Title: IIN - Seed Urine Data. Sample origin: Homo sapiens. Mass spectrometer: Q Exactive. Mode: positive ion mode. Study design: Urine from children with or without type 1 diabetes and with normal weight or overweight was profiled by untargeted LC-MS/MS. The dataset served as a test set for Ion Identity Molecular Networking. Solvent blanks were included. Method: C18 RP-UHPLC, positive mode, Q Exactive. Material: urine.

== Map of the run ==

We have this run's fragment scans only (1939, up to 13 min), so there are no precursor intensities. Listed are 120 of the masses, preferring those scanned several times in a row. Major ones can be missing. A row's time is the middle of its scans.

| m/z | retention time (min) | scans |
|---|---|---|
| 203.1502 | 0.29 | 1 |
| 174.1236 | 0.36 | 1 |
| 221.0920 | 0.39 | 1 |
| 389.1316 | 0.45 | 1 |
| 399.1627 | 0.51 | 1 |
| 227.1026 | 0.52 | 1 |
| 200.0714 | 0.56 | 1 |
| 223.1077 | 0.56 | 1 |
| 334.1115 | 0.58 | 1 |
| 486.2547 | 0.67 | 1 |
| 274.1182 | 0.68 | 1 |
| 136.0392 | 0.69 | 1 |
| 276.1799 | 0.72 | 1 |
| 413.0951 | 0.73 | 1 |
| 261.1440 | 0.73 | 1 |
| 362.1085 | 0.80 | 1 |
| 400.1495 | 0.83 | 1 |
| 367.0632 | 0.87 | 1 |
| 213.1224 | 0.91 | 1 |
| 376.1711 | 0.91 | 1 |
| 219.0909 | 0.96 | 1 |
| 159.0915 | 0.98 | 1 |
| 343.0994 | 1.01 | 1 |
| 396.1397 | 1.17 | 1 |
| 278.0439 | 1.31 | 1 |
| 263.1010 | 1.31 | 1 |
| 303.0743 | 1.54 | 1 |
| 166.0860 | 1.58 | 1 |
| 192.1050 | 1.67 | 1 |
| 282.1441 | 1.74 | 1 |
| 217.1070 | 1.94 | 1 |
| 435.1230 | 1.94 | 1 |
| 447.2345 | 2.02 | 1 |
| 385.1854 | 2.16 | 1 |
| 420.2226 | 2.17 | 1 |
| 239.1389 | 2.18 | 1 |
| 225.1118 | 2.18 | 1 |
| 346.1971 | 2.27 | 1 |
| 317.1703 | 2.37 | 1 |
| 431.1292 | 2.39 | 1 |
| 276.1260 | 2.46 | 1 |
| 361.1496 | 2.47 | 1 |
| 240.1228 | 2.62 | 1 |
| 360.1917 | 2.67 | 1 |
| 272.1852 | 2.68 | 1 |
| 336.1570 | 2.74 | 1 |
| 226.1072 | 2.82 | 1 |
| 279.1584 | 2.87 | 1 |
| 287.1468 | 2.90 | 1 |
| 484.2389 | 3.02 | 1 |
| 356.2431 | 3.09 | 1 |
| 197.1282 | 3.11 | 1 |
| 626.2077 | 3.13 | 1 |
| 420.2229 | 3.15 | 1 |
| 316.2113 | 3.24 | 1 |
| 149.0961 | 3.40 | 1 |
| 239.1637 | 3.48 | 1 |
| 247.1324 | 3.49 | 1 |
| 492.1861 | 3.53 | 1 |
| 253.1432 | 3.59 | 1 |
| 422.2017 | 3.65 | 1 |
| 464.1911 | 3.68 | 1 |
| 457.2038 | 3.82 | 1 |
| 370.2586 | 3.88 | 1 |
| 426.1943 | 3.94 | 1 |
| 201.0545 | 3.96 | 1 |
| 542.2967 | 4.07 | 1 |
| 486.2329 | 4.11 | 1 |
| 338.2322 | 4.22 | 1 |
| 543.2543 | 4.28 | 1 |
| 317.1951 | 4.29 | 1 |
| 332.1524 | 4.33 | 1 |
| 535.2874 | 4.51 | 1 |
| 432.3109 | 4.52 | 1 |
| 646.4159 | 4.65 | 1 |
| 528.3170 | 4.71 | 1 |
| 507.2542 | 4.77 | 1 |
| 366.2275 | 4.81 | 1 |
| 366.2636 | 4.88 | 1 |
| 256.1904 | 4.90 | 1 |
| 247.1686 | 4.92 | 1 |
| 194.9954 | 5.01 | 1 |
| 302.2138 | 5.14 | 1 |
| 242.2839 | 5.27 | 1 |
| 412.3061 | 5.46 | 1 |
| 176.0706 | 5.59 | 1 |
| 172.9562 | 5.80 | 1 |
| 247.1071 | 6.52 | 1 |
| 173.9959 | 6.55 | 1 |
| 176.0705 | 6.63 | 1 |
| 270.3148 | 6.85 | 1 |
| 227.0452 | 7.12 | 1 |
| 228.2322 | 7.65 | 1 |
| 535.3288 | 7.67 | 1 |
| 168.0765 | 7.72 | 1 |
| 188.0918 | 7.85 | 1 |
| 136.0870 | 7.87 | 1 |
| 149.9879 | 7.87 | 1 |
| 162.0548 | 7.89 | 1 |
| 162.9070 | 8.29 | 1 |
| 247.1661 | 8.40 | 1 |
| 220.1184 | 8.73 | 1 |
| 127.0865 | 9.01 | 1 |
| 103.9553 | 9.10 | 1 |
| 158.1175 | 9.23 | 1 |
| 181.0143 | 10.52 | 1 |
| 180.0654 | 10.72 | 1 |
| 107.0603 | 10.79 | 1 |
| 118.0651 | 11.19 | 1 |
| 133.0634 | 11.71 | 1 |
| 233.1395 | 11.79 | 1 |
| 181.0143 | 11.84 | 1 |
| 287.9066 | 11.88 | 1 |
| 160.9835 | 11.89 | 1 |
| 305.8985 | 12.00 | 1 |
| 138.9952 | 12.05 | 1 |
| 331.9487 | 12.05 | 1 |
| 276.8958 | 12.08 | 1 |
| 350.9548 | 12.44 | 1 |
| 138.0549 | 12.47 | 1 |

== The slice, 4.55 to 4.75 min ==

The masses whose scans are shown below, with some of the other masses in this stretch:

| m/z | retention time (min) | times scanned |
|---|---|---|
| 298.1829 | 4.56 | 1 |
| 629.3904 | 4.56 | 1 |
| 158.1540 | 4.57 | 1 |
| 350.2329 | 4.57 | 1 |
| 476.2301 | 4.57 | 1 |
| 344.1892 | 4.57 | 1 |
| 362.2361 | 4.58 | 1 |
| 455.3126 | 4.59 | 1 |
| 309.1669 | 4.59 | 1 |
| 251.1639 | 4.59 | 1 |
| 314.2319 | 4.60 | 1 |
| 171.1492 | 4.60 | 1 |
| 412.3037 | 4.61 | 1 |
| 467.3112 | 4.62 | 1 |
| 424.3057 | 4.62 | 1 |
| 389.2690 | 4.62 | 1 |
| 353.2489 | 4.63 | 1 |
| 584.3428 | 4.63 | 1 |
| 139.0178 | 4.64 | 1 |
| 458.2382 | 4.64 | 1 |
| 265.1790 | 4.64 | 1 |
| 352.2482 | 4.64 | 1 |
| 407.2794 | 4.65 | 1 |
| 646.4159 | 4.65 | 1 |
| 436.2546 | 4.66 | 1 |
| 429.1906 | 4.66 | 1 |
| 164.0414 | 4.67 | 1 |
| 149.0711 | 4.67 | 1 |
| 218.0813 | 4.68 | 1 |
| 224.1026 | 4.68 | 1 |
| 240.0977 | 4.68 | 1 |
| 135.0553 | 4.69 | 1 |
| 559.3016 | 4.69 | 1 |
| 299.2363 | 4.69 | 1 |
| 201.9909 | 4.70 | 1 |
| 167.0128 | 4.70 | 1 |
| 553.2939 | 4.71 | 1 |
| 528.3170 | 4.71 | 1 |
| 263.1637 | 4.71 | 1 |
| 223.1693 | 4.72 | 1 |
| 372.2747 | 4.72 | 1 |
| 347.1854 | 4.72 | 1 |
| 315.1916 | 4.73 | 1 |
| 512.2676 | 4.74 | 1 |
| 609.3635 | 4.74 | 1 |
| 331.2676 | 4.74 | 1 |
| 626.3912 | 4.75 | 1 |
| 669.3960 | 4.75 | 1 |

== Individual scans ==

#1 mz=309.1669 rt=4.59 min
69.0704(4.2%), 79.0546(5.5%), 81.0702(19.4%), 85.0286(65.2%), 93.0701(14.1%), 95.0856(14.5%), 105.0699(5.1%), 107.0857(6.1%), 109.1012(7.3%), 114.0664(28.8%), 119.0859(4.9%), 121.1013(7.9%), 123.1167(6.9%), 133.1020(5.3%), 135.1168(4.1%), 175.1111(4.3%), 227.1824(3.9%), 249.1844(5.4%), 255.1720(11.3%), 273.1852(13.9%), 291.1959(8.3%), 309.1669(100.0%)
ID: Best ion formula, uncertain: C15H26NaO5+. Estimated probability 0.56.
Annotated peaks: 309.1669: precursor; 175.1111: C12H15O+; 135.1168: C10H15+; 133.1020: C10H13+; 123.1167: C9H15+; 121.1013: C9H13+; 119.0859: C9H11+; 109.1012: C8H13+; 107.0857: C8H11+; 105.0699: C8H9+; 95.0856: C7H11+; 93.0701: C7H9+; 85.0286: C4H5O2+; 81.0702: C6H9+; 79.0546: C6H7+; 69.0704: C5H9+

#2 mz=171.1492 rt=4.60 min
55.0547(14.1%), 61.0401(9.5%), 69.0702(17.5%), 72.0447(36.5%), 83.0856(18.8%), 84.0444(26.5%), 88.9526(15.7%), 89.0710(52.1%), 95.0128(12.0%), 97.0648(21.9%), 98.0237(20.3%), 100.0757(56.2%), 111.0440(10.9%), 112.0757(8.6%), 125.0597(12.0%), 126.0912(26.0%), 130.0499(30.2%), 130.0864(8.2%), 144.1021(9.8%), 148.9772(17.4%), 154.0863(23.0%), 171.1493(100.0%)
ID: C9H19N2O+; most likely C9H18N2O as [M+H]+. No structure assigned. Estimated probability 0.83.
Annotated peaks: 171.1493: precursor; 126.0912: C7H12NO+ loss of C2H7N; 112.0757: C6H10NO+ loss of C3H9N; 100.0757: C5H10NO+ loss of C4H9N; 97.0648: C6H9O+ loss of C3H10N2; 89.0710: C3H9N2O+ loss of C6H10; 84.0444: C4H6NO+ loss of C5H13N; 83.0856: C6H11+ loss of C3H8N2O; 72.0447: C3H6NO+ loss of C6H13N; 69.0702: C5H9+; 55.0547: C4H7+

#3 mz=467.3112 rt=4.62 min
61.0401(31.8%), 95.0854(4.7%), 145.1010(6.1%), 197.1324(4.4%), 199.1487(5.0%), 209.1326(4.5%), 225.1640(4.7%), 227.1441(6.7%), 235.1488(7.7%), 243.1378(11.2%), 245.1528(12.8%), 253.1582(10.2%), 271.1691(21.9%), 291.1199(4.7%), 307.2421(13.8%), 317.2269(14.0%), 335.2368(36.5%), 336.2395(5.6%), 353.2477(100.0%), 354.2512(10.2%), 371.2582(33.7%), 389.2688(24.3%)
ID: Fragments with one fitting formula: 145.1010 C11H13+. Tentative formulas, best first: C25H43N2O6+, score 0.46. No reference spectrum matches.

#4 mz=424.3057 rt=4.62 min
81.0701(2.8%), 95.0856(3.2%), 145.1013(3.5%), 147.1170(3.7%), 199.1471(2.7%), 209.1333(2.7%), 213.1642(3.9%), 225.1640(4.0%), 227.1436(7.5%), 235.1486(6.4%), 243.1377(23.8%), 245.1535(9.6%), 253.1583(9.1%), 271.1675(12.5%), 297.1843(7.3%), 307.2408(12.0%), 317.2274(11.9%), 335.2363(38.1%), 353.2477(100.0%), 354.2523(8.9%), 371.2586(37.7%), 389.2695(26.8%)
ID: [M+NH4]+ of C24H38O5; best candidate, uncertain: 7-Ketodeoxycholic acid, CC(CCC(=O)O)C1CCC2C3C(=O)CC4CC(O)CCC4(C)C3CC(O)C12C. Estimated probability 0.65. Class: Steroids and steroid derivatives.
Structure candidates for C24H38O5 [M+NH4]+, most likely first: 7-Ketodeoxycholic acid, CC(CCC(=O)O)C1CCC2C3C(=O)CC4CC(O)CCC4(C)C3CC(O)C12C, p=0.65; other, p=0.35
Annotated peaks: 389.2695: C24H37O4+ loss of H2O + NH3; 371.2586: C24H35O3+ loss of 2 H2O + NH3; 353.2477: C24H33O2+; 335.2363: C24H31O+; 307.2408: C23H31+; 227.1436: C16H19O+

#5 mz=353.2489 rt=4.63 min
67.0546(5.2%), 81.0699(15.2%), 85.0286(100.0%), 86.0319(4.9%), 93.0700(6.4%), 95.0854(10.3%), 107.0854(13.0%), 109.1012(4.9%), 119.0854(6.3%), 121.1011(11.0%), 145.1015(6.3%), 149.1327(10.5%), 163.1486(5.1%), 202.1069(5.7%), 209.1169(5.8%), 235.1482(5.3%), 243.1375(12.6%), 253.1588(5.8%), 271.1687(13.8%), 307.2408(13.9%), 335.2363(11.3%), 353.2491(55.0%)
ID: Best ion formula, uncertain: C24H33O2+. Estimated probability 0.70.
Annotated peaks: 353.2491: precursor; 335.2363: C24H31O+ loss of H2O; 307.2408: C23H31+ loss of CH2O2; 271.1687: C18H23O2+ loss of C6H10; 253.1588: C18H21O+; 243.1375: C16H19O2+; 235.1482: C18H19+; 163.1486: C12H19+; 149.1327: C11H17+; 145.1015: C11H13+; 121.1011: C9H13+; 119.0854: C9H11+; 109.1012: C8H13+; 107.0854: C8H11+; 95.0854: C7H11+; 93.0700: C7H9+; 85.0286: C4H5O2+; 81.0699: C6H9+; 67.0546: C5H7+

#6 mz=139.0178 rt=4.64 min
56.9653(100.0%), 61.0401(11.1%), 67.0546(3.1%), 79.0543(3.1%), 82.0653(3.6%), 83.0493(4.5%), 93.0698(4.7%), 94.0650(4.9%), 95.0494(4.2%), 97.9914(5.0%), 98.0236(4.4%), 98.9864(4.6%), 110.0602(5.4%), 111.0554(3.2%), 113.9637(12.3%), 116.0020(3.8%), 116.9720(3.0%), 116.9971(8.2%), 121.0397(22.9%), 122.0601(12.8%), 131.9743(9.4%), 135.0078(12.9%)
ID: Probably not a sample metabolite as such: calcium adduct ion, CaC4H7N2O+. This scan alone may not settle the call. Estimated probability 0.77.

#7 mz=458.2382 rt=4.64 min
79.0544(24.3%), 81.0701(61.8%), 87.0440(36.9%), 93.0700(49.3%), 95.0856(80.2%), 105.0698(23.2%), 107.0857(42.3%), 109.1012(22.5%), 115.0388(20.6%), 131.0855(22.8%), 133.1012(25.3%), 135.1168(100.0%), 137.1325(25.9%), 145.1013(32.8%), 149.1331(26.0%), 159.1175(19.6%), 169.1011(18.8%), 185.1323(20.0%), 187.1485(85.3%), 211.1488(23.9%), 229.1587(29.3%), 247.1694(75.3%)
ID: Best ion formula, uncertain: C20H37NNaO9+. This ion alone may not settle the call. Estimated probability 0.75.
Annotated peaks: 247.1694: C16H23O2+; 229.1587: C16H21O+; 211.1488: C16H19+; 187.1485: C14H19+; 185.1323: C14H17+; 169.1011: C13H13+; 159.1175: C12H15+; 149.1331: C11H17+; 145.1013: C11H13+; 137.1325: C10H17+; 135.1168: C10H15+; 133.1012: C10H13+; 131.0855: C10H11+; 115.0388: C5H7O3+; 109.1012: C8H13+; 107.0857: C8H11+; 105.0698: C8H9+; 95.0856: C7H11+; 93.0700: C7H9+; 87.0440: C4H7O2+; 81.0701: C6H9+; 79.0544: C6H7+

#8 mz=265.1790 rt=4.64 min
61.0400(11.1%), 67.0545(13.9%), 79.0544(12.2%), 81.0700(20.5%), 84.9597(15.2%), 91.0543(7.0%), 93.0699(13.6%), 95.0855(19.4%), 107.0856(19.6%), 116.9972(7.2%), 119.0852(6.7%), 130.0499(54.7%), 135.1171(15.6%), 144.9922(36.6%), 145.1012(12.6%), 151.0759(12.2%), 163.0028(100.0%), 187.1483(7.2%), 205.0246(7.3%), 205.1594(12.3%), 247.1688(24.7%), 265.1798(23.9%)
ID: Ion formula C16H25O3+; adduct and structure open. Much of the strong signal is not assigned to this ion.

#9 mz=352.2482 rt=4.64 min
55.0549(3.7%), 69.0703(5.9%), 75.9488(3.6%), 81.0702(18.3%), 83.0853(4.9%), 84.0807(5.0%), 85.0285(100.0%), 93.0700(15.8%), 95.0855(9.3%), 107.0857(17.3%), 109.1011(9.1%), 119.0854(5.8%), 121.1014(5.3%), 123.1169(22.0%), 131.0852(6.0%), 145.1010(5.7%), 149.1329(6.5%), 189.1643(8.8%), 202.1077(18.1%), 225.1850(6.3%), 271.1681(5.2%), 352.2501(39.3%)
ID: Ion formula C20H34NO4+; adduct and structure open. Estimated probability 0.99. Class: Fatty Acyls.
Annotated peaks: 352.2501: precursor; 271.1681: C18H23O2+; 225.1850: C14H25O2+; 202.1077: C9H16NO4+; 189.1643: C14H21+; 149.1329: C11H17+; 145.1010: C11H13+; 131.0852: C10H11+; 123.1169: C9H15+; 121.1014: C9H13+; 119.0854: C9H11+; 109.1011: C8H13+; 107.0857: C8H11+; 95.0855: C7H11+; 93.0700: C7H9+; 85.0285: C4H5O2+; 84.0807: C5H10N+; 83.0853: C6H11+; 81.0702: C6H9+; 69.0703: C5H9+

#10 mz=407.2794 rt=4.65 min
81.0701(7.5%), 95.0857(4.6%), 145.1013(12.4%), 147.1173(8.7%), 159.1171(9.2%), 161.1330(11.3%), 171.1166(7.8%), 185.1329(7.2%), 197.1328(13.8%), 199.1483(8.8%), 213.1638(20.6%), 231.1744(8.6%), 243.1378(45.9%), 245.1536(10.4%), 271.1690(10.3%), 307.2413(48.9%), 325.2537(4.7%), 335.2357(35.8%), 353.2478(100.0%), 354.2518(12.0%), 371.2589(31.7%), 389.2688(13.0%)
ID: Appears at about the same time as scan 4, and the two masses fit one molecule, C24H38O5, as [M+NH4]+ there and [M+H]+ here. From this scan alone: Level 2: 3-alpha-7-beta-12-keto | C24H38O5 | [M+H]+ | CC(CCC(=O)O)C1CCC2C3C(O)CC4CC(O)CCC4(C)C3CC(=O)C12C No standard was run, so an isomer is possible.
Annotated peaks: 389.2688: C24H37O4+ loss of H2O; 371.2589: C24H35O3+ loss of 2 H2O; 353.2478: C24H33O2+ loss of 3 H2O; 335.2357: C24H31O+; 325.2537: C23H33O+; 307.2413: C23H31+; 245.1536: C16H21O2+; 231.1744: C16H23O+; 213.1638: C16H21+; 199.1483: C15H19+; 197.1328: C15H17+; 185.1329: C14H17+; 171.1166: C13H15+; 161.1330: C12H17+; 159.1171: C12H15+; 147.1173: C11H15+; 145.1013: C11H13+; 95.0857: C7H11+; 81.0701: C6H9+

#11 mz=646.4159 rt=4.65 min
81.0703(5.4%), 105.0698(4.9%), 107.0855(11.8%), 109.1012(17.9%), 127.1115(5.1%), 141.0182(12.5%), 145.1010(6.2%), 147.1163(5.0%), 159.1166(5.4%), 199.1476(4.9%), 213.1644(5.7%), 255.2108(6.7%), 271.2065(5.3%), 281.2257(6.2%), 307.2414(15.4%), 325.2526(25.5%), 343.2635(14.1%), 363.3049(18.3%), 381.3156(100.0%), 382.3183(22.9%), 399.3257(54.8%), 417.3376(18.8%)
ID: C33H60NO11+; most likely C33H56O11 as [M+NH4]+. No structure assigned.

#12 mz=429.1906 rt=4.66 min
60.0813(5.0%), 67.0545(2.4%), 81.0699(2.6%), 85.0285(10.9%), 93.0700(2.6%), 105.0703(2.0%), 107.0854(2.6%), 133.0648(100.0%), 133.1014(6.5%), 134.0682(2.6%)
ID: Best ion formula, uncertain: C24H29O7+. Estimated probability 0.77.
Annotated peaks: 133.1014: C10H13+; 133.0648: C9H9O+; 85.0285: C4H5O2+

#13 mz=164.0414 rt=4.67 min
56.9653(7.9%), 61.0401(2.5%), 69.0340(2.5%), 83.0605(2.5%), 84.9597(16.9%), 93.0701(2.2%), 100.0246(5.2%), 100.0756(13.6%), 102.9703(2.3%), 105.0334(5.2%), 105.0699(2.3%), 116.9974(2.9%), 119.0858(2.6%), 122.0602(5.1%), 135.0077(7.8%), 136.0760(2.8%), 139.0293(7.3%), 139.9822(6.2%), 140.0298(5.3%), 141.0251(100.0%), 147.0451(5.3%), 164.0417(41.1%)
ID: No confident formula. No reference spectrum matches.

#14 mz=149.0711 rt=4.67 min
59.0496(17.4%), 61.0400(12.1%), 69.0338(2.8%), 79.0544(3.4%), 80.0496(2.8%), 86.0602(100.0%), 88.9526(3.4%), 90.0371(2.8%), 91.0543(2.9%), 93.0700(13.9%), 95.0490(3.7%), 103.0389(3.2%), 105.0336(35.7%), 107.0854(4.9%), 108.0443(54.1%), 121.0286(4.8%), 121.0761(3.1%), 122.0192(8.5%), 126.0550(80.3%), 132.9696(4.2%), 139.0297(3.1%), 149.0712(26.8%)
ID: Best ion formula, uncertain: C8H9N2O+.

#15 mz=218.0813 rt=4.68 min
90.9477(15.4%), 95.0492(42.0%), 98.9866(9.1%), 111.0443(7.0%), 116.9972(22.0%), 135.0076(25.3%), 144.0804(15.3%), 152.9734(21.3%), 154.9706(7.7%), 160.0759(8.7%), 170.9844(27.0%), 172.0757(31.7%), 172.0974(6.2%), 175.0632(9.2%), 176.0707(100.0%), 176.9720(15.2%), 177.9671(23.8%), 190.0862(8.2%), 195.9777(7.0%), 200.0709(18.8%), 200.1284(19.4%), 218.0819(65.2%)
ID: Best ion formula, uncertain: C12H12NO3+. The call may need more than this one scan. Estimated probability 0.82.
Annotated peaks: 218.0819: precursor; 200.0709: C12H10NO2+ loss of H2O; 190.0862: C11H12NO2+ loss of CO; 176.0707: C10H10NO2+ loss of C2H2O; 172.0757: C11H10NO+ loss of CH2O2; 160.0759: C10H10NO+ loss of C2H2O2; 144.0804: C10H10N+ loss of C2H2O3; 111.0443: C6H7O2+; 95.0492: C6H7O+

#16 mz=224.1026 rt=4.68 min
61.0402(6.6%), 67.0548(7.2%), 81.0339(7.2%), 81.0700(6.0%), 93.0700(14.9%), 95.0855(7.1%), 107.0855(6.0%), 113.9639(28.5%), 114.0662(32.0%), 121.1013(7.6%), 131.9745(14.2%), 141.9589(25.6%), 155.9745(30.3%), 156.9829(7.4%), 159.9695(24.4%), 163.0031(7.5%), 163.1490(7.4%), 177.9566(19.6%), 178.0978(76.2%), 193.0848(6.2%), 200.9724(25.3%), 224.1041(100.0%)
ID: Best ion formula, uncertain: C10H14N3O3+. The call may need more than this one scan.

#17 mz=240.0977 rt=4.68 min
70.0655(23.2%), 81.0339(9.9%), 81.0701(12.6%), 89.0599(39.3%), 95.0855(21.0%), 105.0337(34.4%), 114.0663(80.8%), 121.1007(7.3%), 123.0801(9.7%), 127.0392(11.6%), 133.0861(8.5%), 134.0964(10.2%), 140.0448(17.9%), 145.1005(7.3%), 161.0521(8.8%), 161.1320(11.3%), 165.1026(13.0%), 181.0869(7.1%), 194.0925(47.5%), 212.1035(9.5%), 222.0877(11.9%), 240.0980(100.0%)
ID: Best ion formula, uncertain: C10H14N3O4+. The call may need more than this one scan. Estimated probability 0.69.
Annotated peaks: 240.0980: precursor; 222.0877: C10H12N3O3+ loss of H2O; 212.1035: C9H14N3O3+ loss of CO; 194.0925: C9H12N3O2+ loss of CH2O2; 165.1026: C9H13N2O+ loss of CHNO3; 140.0448: C5H6N3O2+; 134.0964: C9H12N+; 127.0392: C6H7O3+; 123.0801: C8H11O+; 121.1007: C9H13+; 114.0663: C4H8N3O+; 105.0337: C7H5O+; 95.0855: C7H11+; 89.0599: C4H9O2+; 81.0701: C6H9+; 81.0339: C5H5O+; 70.0655: C4H8N+

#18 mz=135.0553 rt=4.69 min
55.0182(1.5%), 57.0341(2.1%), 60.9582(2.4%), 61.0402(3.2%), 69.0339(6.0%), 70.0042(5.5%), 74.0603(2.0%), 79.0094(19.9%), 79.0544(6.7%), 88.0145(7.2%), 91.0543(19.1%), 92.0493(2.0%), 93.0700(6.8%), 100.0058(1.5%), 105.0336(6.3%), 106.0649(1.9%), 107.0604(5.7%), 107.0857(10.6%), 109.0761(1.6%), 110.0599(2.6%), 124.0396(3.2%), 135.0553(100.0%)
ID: Best ion formula, uncertain: C7H7N2O+.

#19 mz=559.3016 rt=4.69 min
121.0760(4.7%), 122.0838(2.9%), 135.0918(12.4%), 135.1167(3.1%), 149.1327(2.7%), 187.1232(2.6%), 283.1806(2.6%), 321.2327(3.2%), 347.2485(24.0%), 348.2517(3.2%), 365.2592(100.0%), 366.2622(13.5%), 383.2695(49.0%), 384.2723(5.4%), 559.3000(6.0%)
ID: Best ion formula, uncertain: C30H43N2O8+. Estimated probability 0.68.
Annotated peaks: 559.3000: precursor; 383.2695: C24H35N2O2+; 365.2592: C24H33N2O+; 347.2485: C24H31N2+; 135.0918: C8H11N2+; 121.0760: C7H9N2+

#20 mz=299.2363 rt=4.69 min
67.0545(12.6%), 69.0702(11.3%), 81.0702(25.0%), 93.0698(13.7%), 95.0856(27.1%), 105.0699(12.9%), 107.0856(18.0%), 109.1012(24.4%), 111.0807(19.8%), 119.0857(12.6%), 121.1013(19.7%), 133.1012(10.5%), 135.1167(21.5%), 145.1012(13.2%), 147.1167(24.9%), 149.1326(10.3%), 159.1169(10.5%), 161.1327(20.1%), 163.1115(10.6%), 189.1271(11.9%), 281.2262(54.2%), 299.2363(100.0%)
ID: Ion formula C21H31O+; adduct and structure open. Estimated probability 1.00. Class: Steroids and steroid derivatives.
Annotated peaks: 299.2363: precursor; 281.2262: C21H29+ loss of H2O; 189.1271: C13H17O+; 163.1115: C11H15O+; 161.1327: C12H17+; 159.1169: C12H15+; 149.1326: C11H17+; 147.1167: C11H15+; 145.1012: C11H13+; 135.1167: C10H15+; 133.1012: C10H13+; 121.1013: C9H13+; 119.0857: C9H11+; 111.0807: C7H11O+; 109.1012: C8H13+; 107.0856: C8H11+; 105.0699: C8H9+; 95.0856: C7H11+; 93.0698: C7H9+; 81.0702: C6H9+; 69.0702: C5H9+; 67.0545: C5H7+

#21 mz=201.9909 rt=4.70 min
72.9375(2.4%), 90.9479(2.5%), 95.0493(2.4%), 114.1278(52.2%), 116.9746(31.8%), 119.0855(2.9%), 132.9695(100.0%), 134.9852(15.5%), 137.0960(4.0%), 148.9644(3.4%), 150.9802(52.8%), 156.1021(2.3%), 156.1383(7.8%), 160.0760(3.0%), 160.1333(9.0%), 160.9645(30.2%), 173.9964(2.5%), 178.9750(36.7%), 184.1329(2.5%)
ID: Reads as inorganic or metal-containing ion. Estimated probability 0.80.

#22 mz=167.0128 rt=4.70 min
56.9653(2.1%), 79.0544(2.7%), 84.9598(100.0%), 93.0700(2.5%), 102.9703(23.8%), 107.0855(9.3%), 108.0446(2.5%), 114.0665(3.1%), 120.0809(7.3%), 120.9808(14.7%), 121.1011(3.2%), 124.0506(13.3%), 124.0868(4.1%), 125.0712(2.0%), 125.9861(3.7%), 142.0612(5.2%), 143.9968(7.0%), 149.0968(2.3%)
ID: Reads as inorganic or metal-containing ion. This scan alone may not settle the call. Estimated probability 0.78.

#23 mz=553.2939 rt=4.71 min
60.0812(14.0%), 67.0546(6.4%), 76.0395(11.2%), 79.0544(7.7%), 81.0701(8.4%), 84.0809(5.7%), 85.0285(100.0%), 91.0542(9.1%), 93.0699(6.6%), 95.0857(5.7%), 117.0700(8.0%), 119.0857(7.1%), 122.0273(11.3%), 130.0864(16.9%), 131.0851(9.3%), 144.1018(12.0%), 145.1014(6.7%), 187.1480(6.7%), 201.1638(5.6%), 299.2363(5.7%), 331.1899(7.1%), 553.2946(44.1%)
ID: Best ion formula, uncertain: C28H45N2O7S+. This ion alone may not settle the call. Estimated probability 0.62.
Annotated peaks: 553.2946: precursor; 331.1899: C20H27O4+; 299.2363: C21H31O+; 201.1638: C15H21+; 187.1480: C14H19+; 145.1014: C11H13+; 144.1018: C7H14NO2+; 131.0851: C10H11+; 130.0864: C6H12NO2+; 122.0273: C3H8NO2S+; 119.0857: C9H11+; 117.0700: C9H9+; 95.0857: C7H11+; 93.0699: C7H9+; 91.0542: C7H7+; 85.0285: C4H5O2+; 84.0809: C5H10N+; 81.0701: C6H9+; 79.0544: C6H7+; 76.0395: C2H6NO2+; 67.0546: C5H7+; 60.0812: C3H10N+

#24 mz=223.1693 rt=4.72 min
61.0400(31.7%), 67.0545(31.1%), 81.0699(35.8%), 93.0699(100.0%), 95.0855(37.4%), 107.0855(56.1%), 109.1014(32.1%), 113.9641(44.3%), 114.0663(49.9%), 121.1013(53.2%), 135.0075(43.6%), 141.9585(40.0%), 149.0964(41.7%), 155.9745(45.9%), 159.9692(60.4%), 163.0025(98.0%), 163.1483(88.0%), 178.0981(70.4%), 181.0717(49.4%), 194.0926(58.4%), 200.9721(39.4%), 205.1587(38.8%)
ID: Best ion formula, uncertain: C14H23O2+.

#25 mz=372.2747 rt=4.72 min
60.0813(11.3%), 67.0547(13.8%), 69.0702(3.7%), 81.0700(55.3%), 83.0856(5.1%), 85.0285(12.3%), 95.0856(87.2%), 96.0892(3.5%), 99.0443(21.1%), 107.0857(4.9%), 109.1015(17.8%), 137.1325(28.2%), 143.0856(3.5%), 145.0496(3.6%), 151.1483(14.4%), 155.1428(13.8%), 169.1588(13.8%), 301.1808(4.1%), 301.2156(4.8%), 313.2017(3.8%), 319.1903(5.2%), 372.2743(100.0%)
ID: Best ion formula, uncertain: C20H38NO5+. This scan alone may not settle the call. Estimated probability 0.84.
Annotated peaks: 372.2743: precursor; 313.2017: C17H29O5+ loss of C3H9N; 301.2156: C20H29O2+; 169.1588: C11H21O+; 155.1428: C10H19O+; 151.1483: C11H19+; 145.0496: C6H9O4+; 137.1325: C10H17+; 109.1015: C8H13+; 107.0857: C8H11+; 99.0443: C5H7O2+; 95.0856: C7H11+; 85.0285: C4H5O2+; 83.0856: C6H11+; 81.0700: C6H9+; 69.0702: C5H9+; 67.0547: C5H7+; 60.0813: C3H10N+

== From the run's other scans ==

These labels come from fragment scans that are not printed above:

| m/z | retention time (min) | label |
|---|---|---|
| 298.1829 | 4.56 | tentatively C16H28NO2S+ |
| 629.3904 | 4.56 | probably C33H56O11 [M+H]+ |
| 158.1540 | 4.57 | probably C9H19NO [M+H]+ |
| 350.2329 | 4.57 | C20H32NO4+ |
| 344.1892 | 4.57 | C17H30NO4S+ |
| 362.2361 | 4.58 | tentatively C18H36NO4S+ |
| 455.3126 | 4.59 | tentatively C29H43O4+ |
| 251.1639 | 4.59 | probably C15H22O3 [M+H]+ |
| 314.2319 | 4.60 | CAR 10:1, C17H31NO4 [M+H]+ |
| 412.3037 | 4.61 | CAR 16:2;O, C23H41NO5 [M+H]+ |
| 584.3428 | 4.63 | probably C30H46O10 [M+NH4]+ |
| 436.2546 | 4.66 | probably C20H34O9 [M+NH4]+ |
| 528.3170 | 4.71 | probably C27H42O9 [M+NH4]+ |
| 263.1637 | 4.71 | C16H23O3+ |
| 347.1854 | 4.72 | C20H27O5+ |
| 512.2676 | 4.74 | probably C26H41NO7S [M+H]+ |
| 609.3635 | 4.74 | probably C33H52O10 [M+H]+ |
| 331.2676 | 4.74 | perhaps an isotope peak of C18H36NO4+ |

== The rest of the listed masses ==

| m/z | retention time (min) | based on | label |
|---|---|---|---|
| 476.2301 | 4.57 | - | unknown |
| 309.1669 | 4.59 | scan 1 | tentatively C15H26NaO5+ |
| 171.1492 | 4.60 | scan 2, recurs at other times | probably C9H18N2O [M+H]+ (perhaps background, or a peak's tail) |
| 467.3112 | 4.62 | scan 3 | unknown |
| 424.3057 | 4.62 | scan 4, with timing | tentatively 7-Ketodeoxycholic acid, C24H38O5 [M+NH4]+, though it may just be [M+NH4]+ of the molecule that gives 407.2794 (putatively 3-alpha-7-beta-12-keto) |
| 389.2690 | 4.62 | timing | probably [M+H-H2O]+ of the molecule that gives 407.2794 (putatively 3-alpha-7-beta-12-keto) |
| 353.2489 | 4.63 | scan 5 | tentatively C24H33O2+ |
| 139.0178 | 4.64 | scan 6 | probably a calcium adduct ion |
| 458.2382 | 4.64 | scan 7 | tentatively C20H37NNaO9+ |
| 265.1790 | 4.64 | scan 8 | probably C16H25O3+ (the spectrum may be mixed) |
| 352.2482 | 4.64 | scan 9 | C20H34NO4+ |
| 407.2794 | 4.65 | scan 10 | putatively 3-alpha-7-beta-12-keto, C24H38O5 [M+H]+ |
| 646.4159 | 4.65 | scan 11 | probably C33H56O11 [M+NH4]+ |
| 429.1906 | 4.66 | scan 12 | tentatively C24H29O7+ |
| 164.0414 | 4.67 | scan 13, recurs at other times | unknown (perhaps background, or a peak's tail) |
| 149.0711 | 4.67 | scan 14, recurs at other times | tentatively C8H9N2O+ (perhaps background, or a peak's tail) |
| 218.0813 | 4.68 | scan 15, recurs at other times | tentatively C12H12NO3+ (perhaps background, or a peak's tail) |
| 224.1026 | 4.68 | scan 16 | tentatively C10H14N3O3+ |
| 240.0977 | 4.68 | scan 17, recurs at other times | tentatively C10H14N3O4+ (perhaps background, or a peak's tail) |
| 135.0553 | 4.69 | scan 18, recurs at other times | tentatively C7H7N2O+ (perhaps background, or a peak's tail) |
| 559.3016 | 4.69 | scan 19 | tentatively C30H43N2O8+ |
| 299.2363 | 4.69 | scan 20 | C21H31O+ |
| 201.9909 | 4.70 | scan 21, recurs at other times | probably an inorganic or metal-containing ion (perhaps background, or a peak's tail) |
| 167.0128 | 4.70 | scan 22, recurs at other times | probably an inorganic or metal-containing ion (perhaps background, or a peak's tail) |
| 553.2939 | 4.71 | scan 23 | tentatively C28H45N2O7S+ |
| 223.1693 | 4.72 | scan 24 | tentatively C14H23O2+ |
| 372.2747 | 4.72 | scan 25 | tentatively C20H38NO5+ |
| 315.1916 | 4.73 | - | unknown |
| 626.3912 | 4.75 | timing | probably [M+NH4]+ of the molecule that gives 609.3635 (C33H52O10) |
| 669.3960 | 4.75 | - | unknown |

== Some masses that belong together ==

- At 4.65 min, 2 masses probably come from one molecule, putatively 3-alpha-7-beta-12-keto (C24H38O5): 407.2794 [M+H]+ and 389.2690 [M+H-H2O]+.
- At 4.74 min, 2 masses probably come from one molecule, C33H52O10: 609.3635 [M+H]+ and 626.3912 [M+NH4]+.